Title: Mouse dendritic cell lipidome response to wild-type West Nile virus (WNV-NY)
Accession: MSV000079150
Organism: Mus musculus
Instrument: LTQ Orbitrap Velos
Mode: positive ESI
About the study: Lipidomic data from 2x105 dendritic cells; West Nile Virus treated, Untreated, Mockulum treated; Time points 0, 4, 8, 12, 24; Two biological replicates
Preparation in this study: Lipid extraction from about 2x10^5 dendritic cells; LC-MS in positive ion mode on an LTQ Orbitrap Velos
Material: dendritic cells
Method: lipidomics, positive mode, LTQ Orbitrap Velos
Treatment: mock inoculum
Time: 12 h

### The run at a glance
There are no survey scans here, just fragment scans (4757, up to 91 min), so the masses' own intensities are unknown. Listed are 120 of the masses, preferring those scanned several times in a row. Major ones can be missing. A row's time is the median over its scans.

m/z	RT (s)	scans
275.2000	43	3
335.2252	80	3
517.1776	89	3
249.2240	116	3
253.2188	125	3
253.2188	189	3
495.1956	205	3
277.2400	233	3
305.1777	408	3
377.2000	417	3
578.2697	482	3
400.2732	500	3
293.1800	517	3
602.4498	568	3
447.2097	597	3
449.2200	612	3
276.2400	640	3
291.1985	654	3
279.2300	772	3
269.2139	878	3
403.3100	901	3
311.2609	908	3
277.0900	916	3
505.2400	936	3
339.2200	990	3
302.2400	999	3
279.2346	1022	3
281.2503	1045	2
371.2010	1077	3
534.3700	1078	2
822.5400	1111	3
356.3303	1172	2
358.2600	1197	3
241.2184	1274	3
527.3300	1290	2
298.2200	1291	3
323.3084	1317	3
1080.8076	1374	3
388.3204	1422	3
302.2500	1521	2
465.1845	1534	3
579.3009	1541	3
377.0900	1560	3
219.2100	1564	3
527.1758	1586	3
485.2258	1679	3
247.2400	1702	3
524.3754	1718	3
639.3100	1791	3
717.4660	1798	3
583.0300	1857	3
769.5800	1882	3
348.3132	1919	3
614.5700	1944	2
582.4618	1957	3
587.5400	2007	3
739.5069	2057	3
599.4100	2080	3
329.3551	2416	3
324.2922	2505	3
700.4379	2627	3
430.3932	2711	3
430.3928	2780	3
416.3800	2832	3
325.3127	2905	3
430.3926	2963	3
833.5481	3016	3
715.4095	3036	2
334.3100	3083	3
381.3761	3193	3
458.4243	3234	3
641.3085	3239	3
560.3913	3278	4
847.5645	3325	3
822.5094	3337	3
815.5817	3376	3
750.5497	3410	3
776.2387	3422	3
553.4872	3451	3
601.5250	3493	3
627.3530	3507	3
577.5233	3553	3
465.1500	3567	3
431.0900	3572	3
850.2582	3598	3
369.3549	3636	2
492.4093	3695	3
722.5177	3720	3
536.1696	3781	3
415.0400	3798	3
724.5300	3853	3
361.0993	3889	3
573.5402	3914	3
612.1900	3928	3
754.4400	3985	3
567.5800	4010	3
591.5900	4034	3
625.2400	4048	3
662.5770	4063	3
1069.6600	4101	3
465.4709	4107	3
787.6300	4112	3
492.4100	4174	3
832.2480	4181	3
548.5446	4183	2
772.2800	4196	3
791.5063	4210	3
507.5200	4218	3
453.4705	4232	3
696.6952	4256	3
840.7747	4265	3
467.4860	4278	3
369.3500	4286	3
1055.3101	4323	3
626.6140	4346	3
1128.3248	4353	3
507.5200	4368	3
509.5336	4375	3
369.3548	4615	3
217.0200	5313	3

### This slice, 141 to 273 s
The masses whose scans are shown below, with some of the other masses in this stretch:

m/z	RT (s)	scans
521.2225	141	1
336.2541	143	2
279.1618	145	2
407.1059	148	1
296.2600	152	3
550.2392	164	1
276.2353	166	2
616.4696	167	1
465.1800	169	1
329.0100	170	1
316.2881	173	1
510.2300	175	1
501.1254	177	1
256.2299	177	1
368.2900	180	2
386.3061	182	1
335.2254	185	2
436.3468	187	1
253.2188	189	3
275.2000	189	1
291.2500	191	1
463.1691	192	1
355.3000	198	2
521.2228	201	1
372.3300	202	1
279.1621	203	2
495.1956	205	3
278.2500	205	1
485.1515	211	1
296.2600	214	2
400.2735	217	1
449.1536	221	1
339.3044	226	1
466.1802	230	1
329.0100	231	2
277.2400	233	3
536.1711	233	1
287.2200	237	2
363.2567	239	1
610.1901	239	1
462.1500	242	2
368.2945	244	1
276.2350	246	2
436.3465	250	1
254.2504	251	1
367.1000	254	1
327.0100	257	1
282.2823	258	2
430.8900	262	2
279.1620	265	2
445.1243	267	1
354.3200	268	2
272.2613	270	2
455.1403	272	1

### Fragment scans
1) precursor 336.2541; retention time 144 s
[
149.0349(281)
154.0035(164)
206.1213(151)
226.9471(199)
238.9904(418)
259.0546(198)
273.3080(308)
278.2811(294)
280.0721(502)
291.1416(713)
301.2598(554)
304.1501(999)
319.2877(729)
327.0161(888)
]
Ion formula probably C18H35NNaO3+. Another ion of the same compound would help confirm this.

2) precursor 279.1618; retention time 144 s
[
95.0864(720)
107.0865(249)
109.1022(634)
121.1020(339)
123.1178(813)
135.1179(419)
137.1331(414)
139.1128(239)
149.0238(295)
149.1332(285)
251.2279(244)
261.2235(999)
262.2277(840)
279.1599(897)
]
C16H23O4+; most likely C16H22O4 as [M+H]+. No structure assigned. Confidence 0.80. Likely class: Benzene and substituted derivatives.
Peak formulas, by exact mass:
- 95.0864 C7H11+
- 107.0865 C8H11+
- 109.1022 C8H13+
- 121.1020 C9H13+
- 123.1178 C9H15+
- 135.1179 C10H15+
- 137.1331 C10H17+
- 139.1128 C9H15O+
- 149.0238 C8H5O3+
- 149.1332 C11H17+
- 279.1599 C16H23O4+ precursor
Structure candidates for C16H22O4 [M+H]+, most likely first:
- 0.14 Dibutyl phthalate, CCCCOC(=O)c1ccccc1C(=O)OCCCC
- 0.11 Diisobutyl phthalate, CC(C)COC(=O)c1ccccc1C(=O)OCC(C)C
- 0.04 MEHP, CCCCC(CC)COC(=O)c1ccccc1C(=O)O
- 0.03 Octyl hydrogen phthalate, CCCCCCCCOC(=O)c1ccccc1C(=O)O
- 0.68 not listed

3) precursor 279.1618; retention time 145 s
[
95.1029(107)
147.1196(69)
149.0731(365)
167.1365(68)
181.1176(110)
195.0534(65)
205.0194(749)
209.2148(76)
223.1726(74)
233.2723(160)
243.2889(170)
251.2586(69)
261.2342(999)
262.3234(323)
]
Ion formula C16H23O4+; adduct and structure open. This scan alone may not settle the call. Some main peaks are unassigned, so the spectrum may be mixed.

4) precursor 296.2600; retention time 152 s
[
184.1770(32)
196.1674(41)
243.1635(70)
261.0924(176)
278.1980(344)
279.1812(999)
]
Ion formula C18H34NO2+; adduct and structure open. This scan alone may not settle the call. Some main peaks are unassigned, so the spectrum may be mixed.

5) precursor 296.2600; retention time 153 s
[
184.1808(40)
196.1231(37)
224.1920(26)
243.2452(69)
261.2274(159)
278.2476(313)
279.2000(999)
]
Ion formula probably C18H34NO2+. This scan alone may not settle the call. Some main peaks are unassigned, so the spectrum may be mixed.

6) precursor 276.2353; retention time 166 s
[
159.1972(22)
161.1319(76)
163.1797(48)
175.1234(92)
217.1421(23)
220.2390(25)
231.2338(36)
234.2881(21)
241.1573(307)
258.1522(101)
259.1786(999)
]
Ion formula C18H30NO+; adduct and structure open. This scan alone may not settle the call. Some main peaks are unassigned, so the spectrum may be mixed.

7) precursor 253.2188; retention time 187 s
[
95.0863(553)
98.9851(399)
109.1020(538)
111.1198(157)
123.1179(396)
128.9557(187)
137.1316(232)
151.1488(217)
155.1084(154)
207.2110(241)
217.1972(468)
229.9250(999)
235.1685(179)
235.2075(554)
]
Mass differences fit H2O to 235.2075, 2 H2O to 217.1972. Small ions: 155.1084 C9H15O2+, 151.1488 C11H19+, 123.1179 C9H15+, 109.1020 C8H13+, 95.0863 C7H11+. Formula: undetermined. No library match.

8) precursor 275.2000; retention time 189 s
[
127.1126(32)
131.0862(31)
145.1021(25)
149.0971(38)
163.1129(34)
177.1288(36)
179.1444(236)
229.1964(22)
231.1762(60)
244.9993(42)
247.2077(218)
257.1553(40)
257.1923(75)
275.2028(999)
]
Ion formula probably C18H27O2+. Confidence 0.80.
Peak formulas, by exact mass:
- 127.1126 C8H15O+
- 131.0862 C10H11+
- 145.1021 C11H13+
- 149.0971 C10H13O+
- 163.1129 C11H15O+
- 177.1288 C12H17O+ (C6H10O lost)
- 179.1444 C12H19O+ (C6H8O lost)
- 229.1964 C17H25+ (CH2O2 lost)
- 231.1762 C16H23O+ (C2H4O lost)
- 247.2077 C17H27O+ (CO lost)
- 257.1923 C18H25O+ (H2O lost)
- 275.2028 C18H27O2+ precursor

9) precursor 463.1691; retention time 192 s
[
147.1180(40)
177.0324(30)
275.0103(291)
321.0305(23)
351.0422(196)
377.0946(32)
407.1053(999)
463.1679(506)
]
Mass differences fit C4H8 to 407.1053. Candidate ion formulas, none certain: C20H33O8P2+, score 0.28. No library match.

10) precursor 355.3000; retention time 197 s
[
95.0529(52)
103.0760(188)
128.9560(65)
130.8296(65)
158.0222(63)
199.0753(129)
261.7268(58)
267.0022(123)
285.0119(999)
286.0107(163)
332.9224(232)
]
Reads as siloxane background ion. Confidence 0.95.

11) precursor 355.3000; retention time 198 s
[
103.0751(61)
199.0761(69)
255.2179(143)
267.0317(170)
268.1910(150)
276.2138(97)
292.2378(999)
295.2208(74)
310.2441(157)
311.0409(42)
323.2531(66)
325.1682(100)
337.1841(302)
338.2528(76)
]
Reads as siloxane background ion. This scan alone may not settle the call. Confidence 0.93.

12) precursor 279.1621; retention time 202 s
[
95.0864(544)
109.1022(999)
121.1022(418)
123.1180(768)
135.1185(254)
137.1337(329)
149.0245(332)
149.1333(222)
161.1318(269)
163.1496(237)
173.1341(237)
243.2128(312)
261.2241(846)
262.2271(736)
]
Ion formula C16H23O4+; adduct and structure open. This scan alone may not settle the call. Confidence 0.91.
Peak formulas, by exact mass:
- 95.0864 C7H11+
- 109.1022 C8H13+
- 121.1022 C9H13+
- 123.1180 C9H15+
- 135.1185 C10H15+
- 137.1337 C10H17+
- 149.0245 C8H5O3+
- 149.1333 C11H17+
- 163.1496 C12H19+
- 173.1341 C13H17+

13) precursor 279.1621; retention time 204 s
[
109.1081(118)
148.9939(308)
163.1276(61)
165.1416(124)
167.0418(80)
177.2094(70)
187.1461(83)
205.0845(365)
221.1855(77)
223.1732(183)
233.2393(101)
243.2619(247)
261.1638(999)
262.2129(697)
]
Ion formula probably C16H23O4+. This scan alone may not settle the call. Some main peaks are unassigned, so the spectrum may be mixed.

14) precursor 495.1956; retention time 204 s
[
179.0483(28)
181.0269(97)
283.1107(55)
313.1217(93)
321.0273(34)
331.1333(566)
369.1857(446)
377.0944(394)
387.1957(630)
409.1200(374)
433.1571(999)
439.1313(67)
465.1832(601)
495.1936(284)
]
Candidate ion formulas, none certain: C21H37O9P2+, score 0.75. Top candidate: [M+H]+ of C21H36O9P2. If C21H37O9P2+: assigned product ions: 465.1832 C20H35O8P2+, 439.1313 C17H29O9P2+, 433.1571 C19H31O7P2+, 409.1200 C16H27O8P2+, 387.1957 C19H32O6P+, 377.0944 C15H23O7P2+, 369.1857 C19H30O5P+, 331.1333 C15H24O6P+, 313.1217 C15H22O5P+, 283.1107 C14H20O4P+, 181.0269 C5H10O5P+. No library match.

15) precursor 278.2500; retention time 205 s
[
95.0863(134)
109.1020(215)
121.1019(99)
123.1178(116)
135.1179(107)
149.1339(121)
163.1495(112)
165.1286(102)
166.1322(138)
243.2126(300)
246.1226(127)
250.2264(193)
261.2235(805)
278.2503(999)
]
Ion formula C18H32NO+; adduct and structure open. Confidence 0.99.
Peak formulas, by exact mass:
- 95.0863 C7H11+
- 109.1020 C8H13+
- 121.1019 C9H13+
- 123.1178 C9H15+
- 135.1179 C10H15+
- 149.1339 C11H17+
- 163.1495 C12H19+
- 165.1286 C11H17O+
- 243.2126 C18H27+ (H2O + NH3 lost)
- 261.2235 C18H29O+ (NH3 lost)
- 278.2503 C18H32NO+ precursor

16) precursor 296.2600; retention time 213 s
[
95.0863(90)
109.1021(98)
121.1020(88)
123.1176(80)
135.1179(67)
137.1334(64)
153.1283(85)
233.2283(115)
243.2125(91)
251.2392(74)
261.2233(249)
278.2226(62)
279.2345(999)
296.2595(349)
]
Ion formula probably C18H34NO2+. Confidence 0.83.
Peak formulas, by exact mass:
- 95.0863 C7H11+
- 109.1021 C8H13+
- 121.1020 C9H13+
- 123.1176 C9H15+
- 135.1179 C10H15+
- 137.1334 C10H17+
- 153.1283 C10H17O+
- 233.2283 C17H29+ (CH5NO2 lost)
- 243.2125 C18H27+ (2 H2O + NH3 lost)
- 251.2392 C17H31O+ (CH3NO lost)
- 261.2233 C18H29O+ (H2O + NH3 lost)
- 279.2345 C18H31O2+ (NH3 lost)
- 296.2595 C18H34NO2+ precursor

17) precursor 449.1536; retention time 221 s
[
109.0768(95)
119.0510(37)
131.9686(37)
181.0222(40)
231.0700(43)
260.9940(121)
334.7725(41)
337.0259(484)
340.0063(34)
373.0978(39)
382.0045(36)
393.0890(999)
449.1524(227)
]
Ion formula probably C19H31O8P2+. This scan alone may not settle the call. Confidence 0.68.
Peak formulas, by exact mass:
- 260.9940 C5H11O8P2+
- 337.0259 C11H15O8P2+
- 393.0890 C15H23O8P2+ (C4H8 lost)
- 449.1524 C19H31O8P2+ precursor
Structure candidates for C19H30O8P2 [M+H]+, most likely first:
- 0.32 CC(C)(C)c1ccc(OP2(=O)OCC3(COP(=O)(O)OC3)CO2)c(C(C)(C)C)c1
- 0.68 not listed

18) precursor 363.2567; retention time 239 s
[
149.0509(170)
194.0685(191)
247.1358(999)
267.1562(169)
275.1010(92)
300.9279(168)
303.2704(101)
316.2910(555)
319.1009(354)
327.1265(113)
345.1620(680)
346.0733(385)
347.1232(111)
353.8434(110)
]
Ion formula probably C22H35O4+. Some main peaks are unassigned, so the spectrum may be mixed.

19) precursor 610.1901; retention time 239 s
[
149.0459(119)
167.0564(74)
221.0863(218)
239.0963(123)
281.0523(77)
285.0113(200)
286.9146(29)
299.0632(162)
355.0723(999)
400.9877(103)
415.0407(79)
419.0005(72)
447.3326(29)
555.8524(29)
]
Reads as siloxane background ion. Confidence 0.95.

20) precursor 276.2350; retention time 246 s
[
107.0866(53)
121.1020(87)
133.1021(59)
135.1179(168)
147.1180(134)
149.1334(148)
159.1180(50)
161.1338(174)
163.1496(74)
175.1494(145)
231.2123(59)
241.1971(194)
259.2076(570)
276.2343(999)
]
Ion formula C18H30NO+; adduct and structure open. Confidence 0.98.
Peak formulas, by exact mass:
- 107.0866 C8H11+
- 121.1020 C9H13+
- 133.1021 C10H13+
- 135.1179 C10H15+
- 147.1180 C11H15+
- 149.1334 C11H17+
- 159.1180 C12H15+
- 161.1338 C12H17+
- 163.1496 C12H19+
- 175.1494 C13H19+
- 231.2123 C17H27+ (CH3NO lost)
- 241.1971 C18H25+ (H2O + NH3 lost)
- 259.2076 C18H27O+ (NH3 lost)
- 276.2343 C18H30NO+ precursor

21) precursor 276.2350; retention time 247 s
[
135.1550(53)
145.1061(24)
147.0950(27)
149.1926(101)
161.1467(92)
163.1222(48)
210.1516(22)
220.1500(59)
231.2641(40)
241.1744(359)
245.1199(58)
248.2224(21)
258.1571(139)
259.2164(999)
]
Ion formula C18H30NO+; adduct and structure open. This scan alone may not settle the call. Some main peaks are unassigned, so the spectrum may be mixed.

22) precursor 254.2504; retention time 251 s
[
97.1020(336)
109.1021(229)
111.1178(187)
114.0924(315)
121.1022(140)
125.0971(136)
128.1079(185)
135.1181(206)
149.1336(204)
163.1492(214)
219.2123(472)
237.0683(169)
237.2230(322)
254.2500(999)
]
C16H32NO+; most likely C16H31NO as [M+H]+. No structure assigned. Confidence 0.87.
Peak formulas, by exact mass:
- 97.1020 C7H13+
- 109.1021 C8H13+
- 111.1178 C8H15+
- 114.0924 C6H12NO+
- 121.1022 C9H13+
- 125.0971 C8H13O+
- 128.1079 C7H14NO+
- 135.1181 C10H15+
- 219.2123 C16H27+ (H2O + NH3 lost)
- 237.2230 C16H29O+ (NH3 lost)
- 254.2500 C16H32NO+ precursor

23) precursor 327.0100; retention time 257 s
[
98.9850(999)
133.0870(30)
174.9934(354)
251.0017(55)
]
Ion formula probably C9H19Cl3O4P+. Confidence 0.88.

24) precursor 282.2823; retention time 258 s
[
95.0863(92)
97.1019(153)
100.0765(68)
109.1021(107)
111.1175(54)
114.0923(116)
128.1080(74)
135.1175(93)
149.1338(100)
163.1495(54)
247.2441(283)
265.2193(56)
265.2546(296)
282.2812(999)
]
A weak lead: FA 18:1 amide, C18H35NO, [M+H]+. Confidence 0.60.
Peak formulas, by exact mass:
- 95.0863 C7H11+
- 97.1019 C7H13+
- 100.0765 C5H10NO+
- 109.1021 C8H13+
- 111.1175 C8H15+
- 114.0923 C6H12NO+
- 128.1080 C7H14NO+
- 135.1175 C10H15+
- 149.1338 C11H17+
- 247.2441 C18H31+ (H2O + NH3 lost)
- 265.2546 C18H33O+ (NH3 lost)
- 282.2812 C18H36NO+ precursor

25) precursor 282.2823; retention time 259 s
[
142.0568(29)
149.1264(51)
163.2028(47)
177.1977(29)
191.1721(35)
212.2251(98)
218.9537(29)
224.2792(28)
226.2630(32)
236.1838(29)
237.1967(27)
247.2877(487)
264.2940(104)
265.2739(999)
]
Ion formula C18H36NO+; adduct and structure open. This scan alone may not settle the call.

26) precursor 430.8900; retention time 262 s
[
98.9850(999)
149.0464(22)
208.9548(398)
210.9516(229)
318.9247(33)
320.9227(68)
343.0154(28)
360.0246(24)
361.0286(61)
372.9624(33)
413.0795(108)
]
Reads as inorganic or metal-containing ion. Confidence 0.80.

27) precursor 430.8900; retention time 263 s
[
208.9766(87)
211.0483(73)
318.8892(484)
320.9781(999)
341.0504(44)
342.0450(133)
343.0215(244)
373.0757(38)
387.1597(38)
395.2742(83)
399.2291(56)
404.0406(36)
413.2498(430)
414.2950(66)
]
Reads as inorganic or metal-containing ion. This scan alone may not settle the call. Confidence 0.74.

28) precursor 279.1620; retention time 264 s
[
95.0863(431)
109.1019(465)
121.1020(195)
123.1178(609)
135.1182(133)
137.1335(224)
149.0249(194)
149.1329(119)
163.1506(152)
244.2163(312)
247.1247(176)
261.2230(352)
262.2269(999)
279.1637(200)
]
C16H23O4+; most likely C16H22O4 as [M+H]+. No structure assigned. Confidence 0.82. Likely class: Benzene and substituted derivatives.
Peak formulas, by exact mass:
- 95.0863 C7H11+
- 109.1019 C8H13+
- 121.1020 C9H13+
- 123.1178 C9H15+
- 135.1182 C10H15+
- 137.1335 C10H17+
- 149.0249 C8H5O3+
- 149.1329 C11H17+
- 279.1637 C16H23O4+ precursor
Structure candidates for C16H22O4 [M+H]+, most likely first:
- 0.14 Dibutyl phthalate, CCCCOC(=O)c1ccccc1C(=O)OCCCC
- 0.11 Diisobutyl phthalate, CC(C)COC(=O)c1ccccc1C(=O)OCC(C)C
- 0.04 MEHP, CCCCC(CC)COC(=O)c1ccccc1C(=O)O
- 0.03 Octyl hydrogen phthalate, CCCCCCCCOC(=O)c1ccccc1C(=O)O
- 0.68 not listed

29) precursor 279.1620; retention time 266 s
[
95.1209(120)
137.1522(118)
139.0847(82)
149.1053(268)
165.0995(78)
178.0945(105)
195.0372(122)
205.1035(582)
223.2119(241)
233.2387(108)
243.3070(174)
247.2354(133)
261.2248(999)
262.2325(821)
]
Ion formula C16H23O4+; adduct and structure open. This scan alone may not settle the call. Some main peaks are unassigned, so the spectrum may be mixed.

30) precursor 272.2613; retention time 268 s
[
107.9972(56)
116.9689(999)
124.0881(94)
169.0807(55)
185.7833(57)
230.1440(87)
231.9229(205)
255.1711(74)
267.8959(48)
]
Ion formula probably C16H34NO2+.

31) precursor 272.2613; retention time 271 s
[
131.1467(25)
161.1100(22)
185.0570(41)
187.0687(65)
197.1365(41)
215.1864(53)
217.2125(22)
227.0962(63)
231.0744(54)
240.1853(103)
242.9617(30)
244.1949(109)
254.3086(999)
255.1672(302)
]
Ion formula probably C16H34NO2+. This scan alone may not settle the call. Some main peaks are unassigned, so the spectrum may be mixed.

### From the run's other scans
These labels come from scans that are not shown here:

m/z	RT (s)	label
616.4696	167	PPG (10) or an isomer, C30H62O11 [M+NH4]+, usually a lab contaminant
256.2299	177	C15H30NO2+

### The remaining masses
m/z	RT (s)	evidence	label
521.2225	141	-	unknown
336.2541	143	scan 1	tentatively C18H35NNaO3+
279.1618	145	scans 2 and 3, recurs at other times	probably C16H22O4 [M+H]+ (perhaps background, or a peak's tail)
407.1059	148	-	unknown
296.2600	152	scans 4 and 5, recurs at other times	probably C18H34NO2+ (the spectrum may be mixed) (perhaps background, or a peak's tail)
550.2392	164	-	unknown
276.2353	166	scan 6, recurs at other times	probably C18H30NO+ (the spectrum may be mixed) (perhaps background, or a peak's tail)
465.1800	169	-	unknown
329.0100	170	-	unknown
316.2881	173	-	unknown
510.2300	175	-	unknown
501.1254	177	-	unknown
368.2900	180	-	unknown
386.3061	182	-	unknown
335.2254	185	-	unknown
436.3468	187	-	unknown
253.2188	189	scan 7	unknown
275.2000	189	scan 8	tentatively C18H27O2+
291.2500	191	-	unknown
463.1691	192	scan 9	unknown
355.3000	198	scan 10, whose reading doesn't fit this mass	unknown
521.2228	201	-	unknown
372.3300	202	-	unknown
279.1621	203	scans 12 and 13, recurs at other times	probably C16H23O4+ (perhaps background, or a peak's tail)
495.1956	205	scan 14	unknown
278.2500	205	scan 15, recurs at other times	C18H32NO+ (perhaps background, or a peak's tail)
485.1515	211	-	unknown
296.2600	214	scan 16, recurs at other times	tentatively C18H34NO2+ (perhaps background, or a peak's tail)
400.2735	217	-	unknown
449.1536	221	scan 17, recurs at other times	tentatively C19H31O8P2+ (perhaps background, or a peak's tail)
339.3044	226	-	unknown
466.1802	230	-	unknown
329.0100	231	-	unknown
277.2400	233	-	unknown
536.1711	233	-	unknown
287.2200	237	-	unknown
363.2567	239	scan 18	tentatively C22H35O4+ (the spectrum may be mixed)
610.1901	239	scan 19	probably a siloxane background ion
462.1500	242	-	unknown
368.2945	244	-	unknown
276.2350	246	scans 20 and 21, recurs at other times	C18H30NO+ (perhaps background, or a peak's tail)
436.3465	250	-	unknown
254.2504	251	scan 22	probably C16H31NO [M+H]+
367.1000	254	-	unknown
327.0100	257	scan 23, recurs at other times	tentatively C9H19Cl3O4P+ (perhaps background, or a peak's tail)
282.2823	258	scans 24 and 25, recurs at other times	tentatively FA 18:1 amide, C18H35NO [M+H]+, usually a lab contaminant (perhaps background, or a peak's tail)
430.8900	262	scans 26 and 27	probably an inorganic or metal-containing ion
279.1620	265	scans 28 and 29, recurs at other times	probably C16H22O4 [M+H]+ (perhaps background, or a peak's tail)
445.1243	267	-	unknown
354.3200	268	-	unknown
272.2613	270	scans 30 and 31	tentatively C16H34NO2+
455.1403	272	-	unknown